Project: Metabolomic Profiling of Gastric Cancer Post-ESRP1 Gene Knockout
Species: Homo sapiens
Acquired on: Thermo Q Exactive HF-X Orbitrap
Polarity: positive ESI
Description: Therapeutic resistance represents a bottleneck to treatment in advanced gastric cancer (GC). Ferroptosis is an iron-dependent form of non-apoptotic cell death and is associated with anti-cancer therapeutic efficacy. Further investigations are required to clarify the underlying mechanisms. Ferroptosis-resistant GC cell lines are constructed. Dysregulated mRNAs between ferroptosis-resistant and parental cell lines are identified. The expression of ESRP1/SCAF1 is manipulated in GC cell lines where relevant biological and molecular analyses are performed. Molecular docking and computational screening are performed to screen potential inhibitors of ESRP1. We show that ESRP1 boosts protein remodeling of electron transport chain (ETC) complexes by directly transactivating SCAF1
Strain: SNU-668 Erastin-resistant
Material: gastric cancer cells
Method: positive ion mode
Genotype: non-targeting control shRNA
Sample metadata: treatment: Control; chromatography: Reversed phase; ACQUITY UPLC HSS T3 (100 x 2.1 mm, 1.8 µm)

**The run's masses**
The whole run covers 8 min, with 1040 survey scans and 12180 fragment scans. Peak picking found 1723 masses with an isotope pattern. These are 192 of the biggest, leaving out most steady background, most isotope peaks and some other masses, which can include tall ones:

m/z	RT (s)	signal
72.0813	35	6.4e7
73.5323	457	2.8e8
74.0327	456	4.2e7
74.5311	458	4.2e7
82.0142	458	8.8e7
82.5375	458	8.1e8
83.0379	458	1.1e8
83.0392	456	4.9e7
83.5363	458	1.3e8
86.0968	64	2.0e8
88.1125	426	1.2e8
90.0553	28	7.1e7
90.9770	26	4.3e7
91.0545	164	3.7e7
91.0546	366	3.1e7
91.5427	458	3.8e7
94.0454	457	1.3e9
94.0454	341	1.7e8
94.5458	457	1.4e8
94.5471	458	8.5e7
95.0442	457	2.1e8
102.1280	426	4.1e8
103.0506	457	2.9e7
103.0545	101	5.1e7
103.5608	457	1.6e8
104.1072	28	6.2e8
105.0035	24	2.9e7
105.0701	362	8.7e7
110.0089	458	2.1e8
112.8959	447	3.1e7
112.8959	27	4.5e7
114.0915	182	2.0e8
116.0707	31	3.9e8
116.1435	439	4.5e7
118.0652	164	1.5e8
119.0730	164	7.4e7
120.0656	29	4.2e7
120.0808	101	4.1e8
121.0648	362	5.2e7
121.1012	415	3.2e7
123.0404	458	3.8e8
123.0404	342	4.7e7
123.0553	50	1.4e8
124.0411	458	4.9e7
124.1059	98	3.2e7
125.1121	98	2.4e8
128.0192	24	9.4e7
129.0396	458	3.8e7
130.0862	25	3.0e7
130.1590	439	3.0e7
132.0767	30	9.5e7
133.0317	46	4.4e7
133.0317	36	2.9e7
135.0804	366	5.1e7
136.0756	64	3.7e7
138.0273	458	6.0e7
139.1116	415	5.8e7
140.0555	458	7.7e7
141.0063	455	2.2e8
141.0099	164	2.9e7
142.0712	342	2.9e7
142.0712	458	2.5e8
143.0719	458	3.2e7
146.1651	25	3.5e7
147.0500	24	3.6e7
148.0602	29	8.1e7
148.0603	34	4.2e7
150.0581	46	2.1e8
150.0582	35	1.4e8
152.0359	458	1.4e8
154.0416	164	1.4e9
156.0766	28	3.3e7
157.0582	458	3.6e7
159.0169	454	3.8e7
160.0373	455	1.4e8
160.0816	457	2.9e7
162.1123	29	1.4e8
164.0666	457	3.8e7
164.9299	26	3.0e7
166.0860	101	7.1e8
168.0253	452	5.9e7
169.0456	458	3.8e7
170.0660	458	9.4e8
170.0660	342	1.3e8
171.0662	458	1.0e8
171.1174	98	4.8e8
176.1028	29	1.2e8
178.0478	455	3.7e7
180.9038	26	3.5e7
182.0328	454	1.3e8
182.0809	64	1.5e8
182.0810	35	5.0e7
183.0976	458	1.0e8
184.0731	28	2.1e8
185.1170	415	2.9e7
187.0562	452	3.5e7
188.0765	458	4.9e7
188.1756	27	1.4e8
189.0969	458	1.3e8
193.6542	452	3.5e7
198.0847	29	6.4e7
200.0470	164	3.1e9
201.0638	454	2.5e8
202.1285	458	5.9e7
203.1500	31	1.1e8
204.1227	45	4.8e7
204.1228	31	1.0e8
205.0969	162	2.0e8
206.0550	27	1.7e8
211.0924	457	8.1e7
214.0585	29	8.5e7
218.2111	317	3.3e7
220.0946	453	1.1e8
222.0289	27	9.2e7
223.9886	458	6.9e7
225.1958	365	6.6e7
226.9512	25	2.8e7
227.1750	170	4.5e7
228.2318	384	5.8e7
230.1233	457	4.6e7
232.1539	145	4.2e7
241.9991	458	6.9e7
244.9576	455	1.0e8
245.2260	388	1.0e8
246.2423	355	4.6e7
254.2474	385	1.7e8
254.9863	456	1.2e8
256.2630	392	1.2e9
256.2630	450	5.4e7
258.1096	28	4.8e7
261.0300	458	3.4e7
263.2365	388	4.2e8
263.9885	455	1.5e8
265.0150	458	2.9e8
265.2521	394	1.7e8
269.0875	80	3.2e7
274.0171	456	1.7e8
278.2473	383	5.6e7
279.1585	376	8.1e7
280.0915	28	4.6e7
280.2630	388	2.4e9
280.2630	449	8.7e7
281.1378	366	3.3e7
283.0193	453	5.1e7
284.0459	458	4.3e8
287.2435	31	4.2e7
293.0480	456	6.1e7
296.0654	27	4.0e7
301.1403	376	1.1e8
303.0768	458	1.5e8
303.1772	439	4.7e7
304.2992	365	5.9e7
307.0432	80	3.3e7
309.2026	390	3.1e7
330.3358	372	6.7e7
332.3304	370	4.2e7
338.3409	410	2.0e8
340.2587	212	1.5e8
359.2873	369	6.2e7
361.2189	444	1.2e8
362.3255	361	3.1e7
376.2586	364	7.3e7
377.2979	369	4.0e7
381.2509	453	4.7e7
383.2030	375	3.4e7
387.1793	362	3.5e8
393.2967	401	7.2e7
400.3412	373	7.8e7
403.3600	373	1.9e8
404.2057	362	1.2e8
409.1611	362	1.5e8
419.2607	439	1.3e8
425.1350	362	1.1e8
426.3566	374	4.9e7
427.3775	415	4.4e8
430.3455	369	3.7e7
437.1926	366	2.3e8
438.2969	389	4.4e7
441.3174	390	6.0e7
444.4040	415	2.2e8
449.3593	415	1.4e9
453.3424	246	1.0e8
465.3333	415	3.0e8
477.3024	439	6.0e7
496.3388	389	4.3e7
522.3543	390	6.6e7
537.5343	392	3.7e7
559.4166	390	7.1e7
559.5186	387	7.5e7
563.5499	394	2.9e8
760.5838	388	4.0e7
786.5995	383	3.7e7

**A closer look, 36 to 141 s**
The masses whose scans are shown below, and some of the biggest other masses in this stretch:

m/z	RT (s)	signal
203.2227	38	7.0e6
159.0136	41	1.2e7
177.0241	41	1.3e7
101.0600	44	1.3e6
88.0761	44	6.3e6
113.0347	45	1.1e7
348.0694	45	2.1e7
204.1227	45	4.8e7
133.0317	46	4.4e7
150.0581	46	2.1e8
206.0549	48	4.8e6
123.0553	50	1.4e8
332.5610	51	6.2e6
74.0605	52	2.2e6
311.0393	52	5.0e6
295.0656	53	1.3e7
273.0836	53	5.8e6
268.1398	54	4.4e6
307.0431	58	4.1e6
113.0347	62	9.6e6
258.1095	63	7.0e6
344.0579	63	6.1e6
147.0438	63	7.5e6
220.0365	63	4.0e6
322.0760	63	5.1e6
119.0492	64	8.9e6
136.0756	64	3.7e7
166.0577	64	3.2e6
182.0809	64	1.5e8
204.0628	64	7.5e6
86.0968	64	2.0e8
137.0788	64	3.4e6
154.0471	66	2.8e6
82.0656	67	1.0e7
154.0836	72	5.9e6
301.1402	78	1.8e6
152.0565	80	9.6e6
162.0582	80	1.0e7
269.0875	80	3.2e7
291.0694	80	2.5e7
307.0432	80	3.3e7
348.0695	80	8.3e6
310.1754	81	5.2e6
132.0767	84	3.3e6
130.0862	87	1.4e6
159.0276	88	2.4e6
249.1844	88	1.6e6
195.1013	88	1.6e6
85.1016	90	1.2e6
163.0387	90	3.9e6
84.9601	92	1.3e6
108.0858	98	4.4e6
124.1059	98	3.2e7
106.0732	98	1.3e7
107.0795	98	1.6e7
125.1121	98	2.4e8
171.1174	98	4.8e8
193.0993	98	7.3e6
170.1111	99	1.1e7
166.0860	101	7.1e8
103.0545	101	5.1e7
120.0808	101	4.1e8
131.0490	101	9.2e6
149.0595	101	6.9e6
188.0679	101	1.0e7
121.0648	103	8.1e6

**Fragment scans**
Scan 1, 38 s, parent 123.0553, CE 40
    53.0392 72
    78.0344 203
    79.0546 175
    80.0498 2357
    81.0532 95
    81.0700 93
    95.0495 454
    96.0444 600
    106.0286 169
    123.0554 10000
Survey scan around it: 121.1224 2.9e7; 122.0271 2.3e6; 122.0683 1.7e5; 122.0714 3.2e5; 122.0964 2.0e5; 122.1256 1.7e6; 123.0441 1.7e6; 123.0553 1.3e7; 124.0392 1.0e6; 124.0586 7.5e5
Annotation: Putatively Nicotinamide (C6H6N2O, [M+H]+): NC(=O)c1cccnc1. Compound class: Pyridines and derivatives.
Assigned peaks: 53.0392: C4H5+ loss of C2H2N2O; 78.0344: C5H4N+ loss of CH3NO; 80.0498: C5H6N+ loss of HNCO; 96.0444: C5H6NO+ loss of HCN; 106.0286: C6H4NO+ loss of NH3; 123.0554: precursor

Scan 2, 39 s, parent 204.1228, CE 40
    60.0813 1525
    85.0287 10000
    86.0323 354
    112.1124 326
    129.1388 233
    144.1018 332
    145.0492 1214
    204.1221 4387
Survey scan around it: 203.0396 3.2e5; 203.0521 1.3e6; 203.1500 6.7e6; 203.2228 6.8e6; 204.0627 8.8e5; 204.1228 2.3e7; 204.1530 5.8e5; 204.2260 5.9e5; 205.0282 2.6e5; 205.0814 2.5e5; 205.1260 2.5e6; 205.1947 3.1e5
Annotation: Putatively Acetylcarnitine (C9H18NO4, [M]+): CC(=O)OC(CC(=O)O)C[N+](C)(C)C Shorthand CAR 2:0. Class: Lipids and lipid-like molecules > Fatty Acyls.
Assigned peaks: 60.0813: C3H10N+ protonated trimethylamine; 85.0287: C4H5O2+ acylcarnitine marker; 144.1018: C7H14NO2+ loss of C2H4O2; 145.0492: C6H9O4+ (piece *CC(CC(=O)O)OC(C)=O); 204.1221: precursor

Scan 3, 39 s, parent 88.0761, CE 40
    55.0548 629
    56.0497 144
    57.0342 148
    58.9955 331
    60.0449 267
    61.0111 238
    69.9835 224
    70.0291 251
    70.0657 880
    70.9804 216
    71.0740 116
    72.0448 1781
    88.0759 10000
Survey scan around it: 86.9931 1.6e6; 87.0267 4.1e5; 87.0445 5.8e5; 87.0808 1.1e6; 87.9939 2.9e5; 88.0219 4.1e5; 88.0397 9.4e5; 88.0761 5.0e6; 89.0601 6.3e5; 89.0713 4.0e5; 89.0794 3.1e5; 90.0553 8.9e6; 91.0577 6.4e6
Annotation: Composition C4H10NO+; not identified further.
Assigned peaks: 56.0497: C3H6N+ loss of CH4O; 57.0342: C3H5O+ loss of CH5N; 60.0449: C2H6NO+ loss of C2H4; 70.0657: C4H8N+ loss of H2O; 72.0448: C3H6NO+ loss of CH4; 88.0759: precursor
Chance of each structure for C4H9NO [M+H]+: Isobutyramide, CC(C)C(N)=O (0.34); Dimethylacetamide, CC(=O)N(C)C (0.17); Butyramide, CCCC(N)=O (0.13); 2-amino-2-methylcyclopropan-1-ol, CC1(N)CC1O (0.04); butanal oxime, CCCC=NO (0.04); not listed (0.28)

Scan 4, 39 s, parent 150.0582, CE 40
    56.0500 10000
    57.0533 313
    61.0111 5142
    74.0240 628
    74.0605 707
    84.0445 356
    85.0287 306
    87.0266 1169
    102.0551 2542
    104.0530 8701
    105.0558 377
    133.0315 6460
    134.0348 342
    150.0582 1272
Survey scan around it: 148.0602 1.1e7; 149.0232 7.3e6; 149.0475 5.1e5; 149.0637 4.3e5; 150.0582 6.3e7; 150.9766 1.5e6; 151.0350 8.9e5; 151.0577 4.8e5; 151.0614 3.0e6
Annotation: [M+H]+, C5H11NO2S, CSCCC(N)C(=O)O, Methionine [level 2]. Belongs to Organic acids and derivatives > Carboxylic acids and derivatives.
Assigned peaks: 56.0500: C3H6N+ loss of C2H6O2S; 61.0111: C2H5S+ loss of C3H7NO2; 74.0240: C2H4NO2+ loss of C3H8S; 74.0605: C3H8NO+ loss of C2H4OS; 84.0445: C4H6NO+; 85.0287: C4H5O2+; 87.0266: C4H7S+ loss of CH5NO2; 102.0551: C4H8NO2+ loss of CH4S; 104.0530: C4H10NS+ loss of CH2O2; 133.0315: C5H9O2S+ loss of NH3; 150.0582: precursor

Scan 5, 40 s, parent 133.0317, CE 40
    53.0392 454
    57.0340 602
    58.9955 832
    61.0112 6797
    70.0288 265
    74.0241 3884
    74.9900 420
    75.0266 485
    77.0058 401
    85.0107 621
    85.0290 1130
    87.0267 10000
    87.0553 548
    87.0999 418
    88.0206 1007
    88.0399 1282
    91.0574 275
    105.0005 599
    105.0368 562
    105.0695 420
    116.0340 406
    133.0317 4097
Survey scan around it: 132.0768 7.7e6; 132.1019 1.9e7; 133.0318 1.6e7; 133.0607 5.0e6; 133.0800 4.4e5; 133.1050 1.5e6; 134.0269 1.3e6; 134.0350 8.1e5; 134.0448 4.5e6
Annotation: Comes out with scan 4, and the two masses fit one molecule, C5H11NO2S, as [M+H]+ there and [M+H-NH3]+ here. The ion is then C5H9O2S+.
Assigned peaks: 53.0392: C4H5+ loss of CH4O2S; 57.0340: C3H5O+ loss of C2H4OS; 58.9955: C2H3S+ loss of C3H6O2; 61.0112: C2H5S+ loss of C3H4O2; 74.9900: C2H3OS+ loss of C3H6O; 77.0058: C2H5OS+ loss of C3H4O; 85.0107: C4H5S+ loss of CH4O2; 85.0290: C4H5O2+ loss of CH4S; 87.0267: C4H7S+ loss of CH2O2; 105.0005: C3H5O2S+ loss of C2H4; 105.0368: C4H9OS+ loss of CO; 133.0317: precursor
Chance of each structure for C5H8O2S [M+H]+: 3-methylsulfanyloxolan-2-one, CSC1CCOC1=O (0.42); not listed (0.58)

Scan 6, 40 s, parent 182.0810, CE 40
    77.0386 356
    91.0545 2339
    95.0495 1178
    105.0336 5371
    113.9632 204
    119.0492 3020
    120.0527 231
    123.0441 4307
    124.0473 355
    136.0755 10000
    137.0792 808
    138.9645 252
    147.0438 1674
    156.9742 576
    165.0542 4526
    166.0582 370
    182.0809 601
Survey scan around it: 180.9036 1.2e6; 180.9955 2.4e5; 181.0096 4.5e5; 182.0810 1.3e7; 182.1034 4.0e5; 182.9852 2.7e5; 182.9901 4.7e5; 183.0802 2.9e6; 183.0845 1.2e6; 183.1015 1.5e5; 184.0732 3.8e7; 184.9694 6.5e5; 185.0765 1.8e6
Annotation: Composition C9H12NO3+; not identified further. Likely class: Carboxylic acids and derivatives.
Assigned peaks: 91.0545: C7H7+ loss of C2H5NO3; 95.0495: C6H7O+ loss of C3H5NO2; 105.0336: C7H5O+ loss of C2H7NO2; 119.0492: C8H7O+ loss of CH5NO2; 123.0441: C7H7O2+ loss of C2H5NO; 136.0755: C8H10NO+ loss of CH2O2; 147.0438: C9H7O2+ loss of H2O + NH3; 165.0542: C9H9O3+ loss of NH3; 182.0809: precursor

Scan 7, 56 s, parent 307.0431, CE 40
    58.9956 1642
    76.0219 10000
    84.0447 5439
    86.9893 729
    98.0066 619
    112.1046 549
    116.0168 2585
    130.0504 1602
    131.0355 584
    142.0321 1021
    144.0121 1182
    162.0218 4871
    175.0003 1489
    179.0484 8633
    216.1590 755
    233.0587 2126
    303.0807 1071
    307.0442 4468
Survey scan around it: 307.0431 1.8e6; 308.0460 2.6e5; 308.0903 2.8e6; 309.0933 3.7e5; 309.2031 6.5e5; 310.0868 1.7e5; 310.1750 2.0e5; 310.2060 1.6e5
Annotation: Composition C10H12KN4O5+; not identified further. Another ion of the same compound would help confirm this. Much of the strong signal is not assigned to this ion.

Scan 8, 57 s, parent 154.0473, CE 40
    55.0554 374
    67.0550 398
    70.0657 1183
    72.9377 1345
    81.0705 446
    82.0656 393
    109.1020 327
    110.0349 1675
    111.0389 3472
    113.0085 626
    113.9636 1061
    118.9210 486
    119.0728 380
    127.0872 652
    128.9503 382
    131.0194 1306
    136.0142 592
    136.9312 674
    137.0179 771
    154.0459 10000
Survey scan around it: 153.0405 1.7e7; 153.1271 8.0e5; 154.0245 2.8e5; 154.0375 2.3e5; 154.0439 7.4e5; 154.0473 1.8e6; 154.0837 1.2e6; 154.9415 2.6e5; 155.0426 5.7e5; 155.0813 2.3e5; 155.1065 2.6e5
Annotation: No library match. Formula: undetermined. Small ions: 110.0349 C4H4N3O+, 82.0656 C5H8N+, 81.0705 C6H9+, 70.0657 C4H8N+. The spectrum may be mixed.

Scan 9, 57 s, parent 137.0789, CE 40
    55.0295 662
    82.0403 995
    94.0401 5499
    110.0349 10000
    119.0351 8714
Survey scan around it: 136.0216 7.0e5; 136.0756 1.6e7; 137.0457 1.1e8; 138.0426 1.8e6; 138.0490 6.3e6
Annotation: Composition C8H10NO+; not identified further. What was isolated is the M+1 isotope of that ion. The spectrum may be mixed.

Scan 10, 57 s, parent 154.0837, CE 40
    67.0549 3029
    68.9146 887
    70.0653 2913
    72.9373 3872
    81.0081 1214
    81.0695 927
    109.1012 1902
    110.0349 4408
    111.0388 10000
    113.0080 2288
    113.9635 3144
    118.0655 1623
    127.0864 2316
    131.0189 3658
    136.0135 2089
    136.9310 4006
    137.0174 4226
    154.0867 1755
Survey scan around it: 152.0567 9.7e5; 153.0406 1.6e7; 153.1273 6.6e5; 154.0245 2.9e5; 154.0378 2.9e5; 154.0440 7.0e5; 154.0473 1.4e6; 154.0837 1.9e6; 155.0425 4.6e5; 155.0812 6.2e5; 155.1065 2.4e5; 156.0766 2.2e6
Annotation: Composition C6H13NNaO2+; not identified further. Another ion of the same compound would help confirm this. The spectrum may be mixed.

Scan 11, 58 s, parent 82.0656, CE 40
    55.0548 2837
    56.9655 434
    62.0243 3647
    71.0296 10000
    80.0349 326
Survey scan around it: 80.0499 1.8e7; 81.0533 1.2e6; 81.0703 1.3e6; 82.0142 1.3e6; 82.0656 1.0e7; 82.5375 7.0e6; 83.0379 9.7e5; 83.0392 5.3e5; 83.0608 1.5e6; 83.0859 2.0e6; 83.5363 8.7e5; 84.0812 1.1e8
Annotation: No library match. Formula: undetermined. Losses from the precursor: HCN to 55.0548. Small ions: 55.0548 C4H7+.

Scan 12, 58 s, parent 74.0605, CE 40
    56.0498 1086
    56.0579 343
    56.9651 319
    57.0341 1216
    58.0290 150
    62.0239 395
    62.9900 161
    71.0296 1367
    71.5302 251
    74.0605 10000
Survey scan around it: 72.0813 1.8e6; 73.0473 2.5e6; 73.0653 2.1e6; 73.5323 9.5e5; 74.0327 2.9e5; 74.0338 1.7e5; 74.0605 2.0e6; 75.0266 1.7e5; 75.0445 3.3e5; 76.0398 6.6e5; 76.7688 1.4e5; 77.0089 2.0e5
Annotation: Ion C3H8NO+, likely [M+H]+ of C3H7NO; structure open.

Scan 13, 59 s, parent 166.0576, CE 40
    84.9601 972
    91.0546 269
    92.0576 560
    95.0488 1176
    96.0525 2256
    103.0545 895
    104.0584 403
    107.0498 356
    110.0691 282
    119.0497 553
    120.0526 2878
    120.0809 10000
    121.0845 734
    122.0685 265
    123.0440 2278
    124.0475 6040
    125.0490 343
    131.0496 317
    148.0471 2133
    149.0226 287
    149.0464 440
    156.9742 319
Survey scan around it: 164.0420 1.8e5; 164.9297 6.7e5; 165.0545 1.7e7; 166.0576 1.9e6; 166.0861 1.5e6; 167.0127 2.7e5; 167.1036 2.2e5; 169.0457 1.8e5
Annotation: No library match. Formula: undetermined. Losses from the precursor: H2O to 148.0471, C2H2O to 124.0475, CH2O2 to 120.0526. Small ions: 120.0809 C8H10N+, 103.0545 C8H7+.

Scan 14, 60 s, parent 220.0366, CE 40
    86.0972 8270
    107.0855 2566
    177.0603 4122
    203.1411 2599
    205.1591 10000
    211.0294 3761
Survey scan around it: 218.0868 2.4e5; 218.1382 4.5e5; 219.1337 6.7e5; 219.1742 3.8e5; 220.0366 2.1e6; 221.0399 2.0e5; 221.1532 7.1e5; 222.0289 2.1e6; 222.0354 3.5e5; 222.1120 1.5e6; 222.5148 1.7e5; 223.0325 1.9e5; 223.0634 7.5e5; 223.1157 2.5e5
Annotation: This mass peaks at the same time as that of scan 6, and together they fit one molecule, C9H11NO3, as [M+H]+ there and [M+K]+ here. So this ion is probably C9H11KNO3+.

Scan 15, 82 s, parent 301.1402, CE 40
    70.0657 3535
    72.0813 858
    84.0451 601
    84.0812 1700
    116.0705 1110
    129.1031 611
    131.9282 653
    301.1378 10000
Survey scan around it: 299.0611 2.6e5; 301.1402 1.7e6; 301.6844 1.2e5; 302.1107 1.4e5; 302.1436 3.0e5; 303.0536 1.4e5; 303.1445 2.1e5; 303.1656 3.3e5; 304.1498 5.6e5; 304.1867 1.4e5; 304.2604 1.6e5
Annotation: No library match. Formula: undetermined. Small ions: 116.0705 C5H10NO2+, 84.0812 C5H10N+, 72.0813 C4H10N+, 70.0657 C4H8N+.

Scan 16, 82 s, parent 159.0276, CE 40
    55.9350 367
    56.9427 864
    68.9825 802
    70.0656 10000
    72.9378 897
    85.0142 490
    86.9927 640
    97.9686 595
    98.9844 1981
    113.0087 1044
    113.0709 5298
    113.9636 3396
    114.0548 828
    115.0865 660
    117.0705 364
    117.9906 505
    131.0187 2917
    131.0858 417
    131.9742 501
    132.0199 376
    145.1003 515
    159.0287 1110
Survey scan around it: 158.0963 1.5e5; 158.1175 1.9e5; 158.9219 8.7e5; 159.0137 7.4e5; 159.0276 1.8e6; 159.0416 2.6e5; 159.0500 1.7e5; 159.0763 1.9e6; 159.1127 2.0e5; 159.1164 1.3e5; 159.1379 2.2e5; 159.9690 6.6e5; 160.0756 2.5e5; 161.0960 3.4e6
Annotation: Composition C5H4N4NaO+; not identified further. May be an in-source fragment. Much of the strong signal is not assigned to this ion. The spectrum may be mixed.

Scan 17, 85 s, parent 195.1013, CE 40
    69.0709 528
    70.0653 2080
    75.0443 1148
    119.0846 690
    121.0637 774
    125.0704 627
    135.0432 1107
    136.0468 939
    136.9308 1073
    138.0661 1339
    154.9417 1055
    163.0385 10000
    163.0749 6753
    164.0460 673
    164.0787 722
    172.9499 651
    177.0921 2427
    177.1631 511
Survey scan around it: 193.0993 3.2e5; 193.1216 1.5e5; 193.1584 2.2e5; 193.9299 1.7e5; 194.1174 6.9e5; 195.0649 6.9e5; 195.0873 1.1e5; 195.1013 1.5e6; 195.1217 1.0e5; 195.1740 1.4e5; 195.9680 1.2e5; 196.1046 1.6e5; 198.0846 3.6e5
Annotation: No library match. Formula: undetermined. Losses from the precursor: H2O to 177.0921, CH4O to 163.0749. Small ions: 138.0661 C6H8N3O+, 75.0443 C3H7O2+, 70.0653 C4H8N+.

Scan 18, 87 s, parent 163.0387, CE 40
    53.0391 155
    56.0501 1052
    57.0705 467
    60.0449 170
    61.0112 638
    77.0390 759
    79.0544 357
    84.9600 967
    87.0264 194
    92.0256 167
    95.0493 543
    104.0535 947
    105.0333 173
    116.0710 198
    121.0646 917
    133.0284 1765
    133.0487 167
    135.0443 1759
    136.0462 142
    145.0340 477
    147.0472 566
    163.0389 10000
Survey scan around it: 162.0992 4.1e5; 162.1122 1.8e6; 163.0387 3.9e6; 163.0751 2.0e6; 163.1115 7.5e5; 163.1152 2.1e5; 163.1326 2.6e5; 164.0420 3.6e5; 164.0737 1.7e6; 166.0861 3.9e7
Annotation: Ion C9H7O3+, likely [M+H]+ of C9H6O3; structure open.

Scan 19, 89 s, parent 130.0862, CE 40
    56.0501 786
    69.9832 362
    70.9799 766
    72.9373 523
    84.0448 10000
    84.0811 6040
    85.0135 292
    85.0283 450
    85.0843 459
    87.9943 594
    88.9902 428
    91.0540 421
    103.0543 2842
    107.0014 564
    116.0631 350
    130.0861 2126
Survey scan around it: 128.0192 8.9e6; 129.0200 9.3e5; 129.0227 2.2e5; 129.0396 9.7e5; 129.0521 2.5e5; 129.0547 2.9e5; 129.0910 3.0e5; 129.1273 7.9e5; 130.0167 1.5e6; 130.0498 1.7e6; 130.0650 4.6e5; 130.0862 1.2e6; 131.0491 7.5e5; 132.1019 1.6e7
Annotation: Ion C6H12NO2+, likely [M+H]+ of C6H11NO2; structure open. This scan alone may not settle the call. The spectrum may be mixed.
Assigned peaks: 56.0501: C3H6N+ loss of C3H6O2; 84.0448: C4H6NO+ loss of C2H6O; 84.0811: C5H10N+ loss of CH2O2; 85.0283: C4H5O2+ loss of C2H7N; 130.0861: precursor

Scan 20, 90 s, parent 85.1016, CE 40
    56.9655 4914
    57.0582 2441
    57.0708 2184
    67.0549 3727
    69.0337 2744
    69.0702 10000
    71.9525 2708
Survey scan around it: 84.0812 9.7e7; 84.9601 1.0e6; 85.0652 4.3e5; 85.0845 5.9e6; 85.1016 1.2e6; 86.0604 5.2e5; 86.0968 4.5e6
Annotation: Tentative composition C6H13+. The spectrum may be mixed.

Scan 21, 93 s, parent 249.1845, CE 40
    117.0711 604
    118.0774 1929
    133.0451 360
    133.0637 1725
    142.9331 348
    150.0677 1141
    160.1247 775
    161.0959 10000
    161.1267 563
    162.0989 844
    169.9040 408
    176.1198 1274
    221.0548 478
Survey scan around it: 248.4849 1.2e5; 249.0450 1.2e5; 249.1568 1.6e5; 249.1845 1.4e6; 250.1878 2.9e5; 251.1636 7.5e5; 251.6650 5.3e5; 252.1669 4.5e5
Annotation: Ion C16H25O2+, likely [M+H]+ of C16H24O2; structure open.
Assigned peaks: 118.0774: C9H10+•; 150.0677: C9H10O2+•; 161.0959: C11H13O+ loss of C5H12O; 176.1198: C12H16O+•

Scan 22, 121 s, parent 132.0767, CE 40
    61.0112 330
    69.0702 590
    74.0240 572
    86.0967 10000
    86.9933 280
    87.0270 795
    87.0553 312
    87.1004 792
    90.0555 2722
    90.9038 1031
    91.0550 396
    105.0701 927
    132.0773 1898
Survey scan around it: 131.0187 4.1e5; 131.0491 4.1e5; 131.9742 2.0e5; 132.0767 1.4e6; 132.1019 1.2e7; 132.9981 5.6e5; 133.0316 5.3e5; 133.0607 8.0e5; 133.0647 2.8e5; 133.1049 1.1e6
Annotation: Composition C4H10N3O2+; not identified further. Much of the strong signal is not assigned to this ion. The spectrum may be mixed.

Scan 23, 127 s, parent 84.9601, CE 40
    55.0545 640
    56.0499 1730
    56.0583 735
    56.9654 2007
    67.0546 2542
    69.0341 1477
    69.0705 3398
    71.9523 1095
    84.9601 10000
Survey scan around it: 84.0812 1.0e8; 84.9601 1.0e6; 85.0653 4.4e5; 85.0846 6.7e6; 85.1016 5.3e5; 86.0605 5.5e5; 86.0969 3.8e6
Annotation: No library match. Formula: undetermined. Losses from the precursor: CO to 56.9654. The spectrum may be mixed.

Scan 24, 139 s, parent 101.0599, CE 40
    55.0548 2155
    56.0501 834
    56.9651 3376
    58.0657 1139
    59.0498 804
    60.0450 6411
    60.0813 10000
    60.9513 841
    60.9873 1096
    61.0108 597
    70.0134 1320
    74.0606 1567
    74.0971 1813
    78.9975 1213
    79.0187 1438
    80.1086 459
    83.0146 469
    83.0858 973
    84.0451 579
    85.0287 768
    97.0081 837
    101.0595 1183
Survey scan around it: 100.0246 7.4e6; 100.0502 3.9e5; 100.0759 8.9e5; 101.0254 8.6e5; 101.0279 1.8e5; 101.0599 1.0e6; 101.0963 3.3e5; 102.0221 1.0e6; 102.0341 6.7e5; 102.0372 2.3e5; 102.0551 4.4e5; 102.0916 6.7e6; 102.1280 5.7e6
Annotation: Tentative composition C5H9O2+. This spectrum alone may not be enough to confirm it. Much of the strong signal is not assigned to this ion. The spectrum may be mixed.

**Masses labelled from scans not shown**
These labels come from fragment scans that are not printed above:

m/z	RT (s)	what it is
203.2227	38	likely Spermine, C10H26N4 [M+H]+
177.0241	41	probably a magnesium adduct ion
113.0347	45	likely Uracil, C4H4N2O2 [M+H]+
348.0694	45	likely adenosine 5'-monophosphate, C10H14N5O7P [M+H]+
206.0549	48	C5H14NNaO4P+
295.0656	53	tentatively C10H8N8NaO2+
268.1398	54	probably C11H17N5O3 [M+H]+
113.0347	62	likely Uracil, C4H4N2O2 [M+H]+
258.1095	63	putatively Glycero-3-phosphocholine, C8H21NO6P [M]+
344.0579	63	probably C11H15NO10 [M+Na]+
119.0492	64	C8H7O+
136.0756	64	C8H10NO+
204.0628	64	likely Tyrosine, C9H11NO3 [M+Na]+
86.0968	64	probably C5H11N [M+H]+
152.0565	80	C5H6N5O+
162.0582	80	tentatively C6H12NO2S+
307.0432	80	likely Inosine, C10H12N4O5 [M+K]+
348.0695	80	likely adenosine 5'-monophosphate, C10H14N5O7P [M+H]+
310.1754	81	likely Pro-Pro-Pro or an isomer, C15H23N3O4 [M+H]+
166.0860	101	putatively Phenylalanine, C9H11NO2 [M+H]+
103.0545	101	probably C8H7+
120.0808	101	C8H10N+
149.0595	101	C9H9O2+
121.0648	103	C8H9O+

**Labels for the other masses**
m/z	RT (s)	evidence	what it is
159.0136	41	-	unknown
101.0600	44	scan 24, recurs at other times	tentatively C5H9O2+ (the spectrum may be mixed) (perhaps background, or a peak's tail)
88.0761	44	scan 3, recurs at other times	C4H10NO+ (perhaps background, or a peak's tail)
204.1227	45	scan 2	putatively Acetylcarnitine, C9H18NO4 [M]+
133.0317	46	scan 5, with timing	probably [M+H-NH3]+ of the molecule that gives 150.0581 (putatively Methionine)
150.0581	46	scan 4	putatively Methionine, C5H11NO2S [M+H]+
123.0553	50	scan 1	putatively Nicotinamide, C6H6N2O [M+H]+
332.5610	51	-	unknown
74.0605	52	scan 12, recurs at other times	probably C3H7NO [M+H]+ (perhaps background, or a peak's tail)
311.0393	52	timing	probably [M+K]+ of the molecule that gives 295.0656 (tentatively C10H8N8O2)
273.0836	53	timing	probably [M+H]+ of the molecule that gives 295.0656 (tentatively C10H8N8O2)
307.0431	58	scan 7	probably C10H12KN4O5+ (the spectrum may be mixed)
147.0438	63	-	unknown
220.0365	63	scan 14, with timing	probably [M+K]+ of the molecule that gives 204.0628 (likely Tyrosine)
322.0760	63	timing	probably [M+H]+ of the molecule that gives 344.0579 (C11H15NO10)
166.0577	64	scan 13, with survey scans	probably an isotope peak of 165.0544
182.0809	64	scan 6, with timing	probably [M+H]+ of the molecule that gives 204.0628 (likely Tyrosine)
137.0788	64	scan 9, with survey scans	probably an isotope peak of 136.0756
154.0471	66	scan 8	unknown
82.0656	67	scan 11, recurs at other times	unknown (perhaps background, or a peak's tail)
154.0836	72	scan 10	probably C6H13NNaO2+ (the spectrum may be mixed)
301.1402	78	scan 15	unknown
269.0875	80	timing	probably [M+H]+ of the molecule that gives 307.0432 (likely Inosine)
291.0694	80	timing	probably [M+Na]+ of the molecule that gives 307.0432 (likely Inosine)
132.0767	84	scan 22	probably C4H10N3O2+ (the spectrum may be mixed)
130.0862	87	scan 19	probably C6H11NO2 [M+H]+ (the spectrum may be mixed)
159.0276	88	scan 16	probably C5H4N4NaO+ (the spectrum may be mixed)
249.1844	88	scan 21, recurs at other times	probably C16H24O2 [M+H]+ (perhaps background, or a peak's tail)
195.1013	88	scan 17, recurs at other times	unknown (perhaps background, or a peak's tail)
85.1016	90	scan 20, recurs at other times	tentatively C6H13+ (the spectrum may be mixed) (perhaps background, or a peak's tail)
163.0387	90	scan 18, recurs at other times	probably C9H6O3 [M+H]+ (perhaps background, or a peak's tail)
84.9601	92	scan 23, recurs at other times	unknown (perhaps background, or a peak's tail)
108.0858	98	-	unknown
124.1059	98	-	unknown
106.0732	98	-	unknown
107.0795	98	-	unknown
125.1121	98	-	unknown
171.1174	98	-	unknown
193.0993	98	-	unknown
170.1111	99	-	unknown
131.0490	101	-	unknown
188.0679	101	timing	probably [M+Na]+ of the molecule that gives 166.0860 (putatively Phenylalanine)

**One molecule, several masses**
- At 46 s, 2 masses probably come from one molecule, putatively Methionine (C5H11NO2S): 150.0581 [M+H]+ and 133.0317 [M+H-NH3]+.
- At 53 s, 3 masses probably come from one molecule, C10H8N8O2: 295.0656 [M+Na]+, 273.0836 [M+H]+ and 311.0393 [M+K]+.
- At 63 s, 2 masses probably come from one molecule, C11H15NO10: 344.0579 [M+Na]+ and 322.0760 [M+H]+.
- At 64 s, 3 masses probably come from one molecule, likely Tyrosine (C9H11NO3): 204.0628 [M+Na]+, 182.0809 [M+H]+ and 220.0365 [M+K]+.
- At 80 s, 3 masses probably come from one molecule, likely Inosine (C10H12N4O5): 307.0432 [M+K]+, 269.0875 [M+H]+ and 291.0694 [M+Na]+.
- At 101 s, 2 masses probably come from one molecule, putatively Phenylalanine (C9H11NO2): 166.0860 [M+H]+ and 188.0679 [M+Na]+.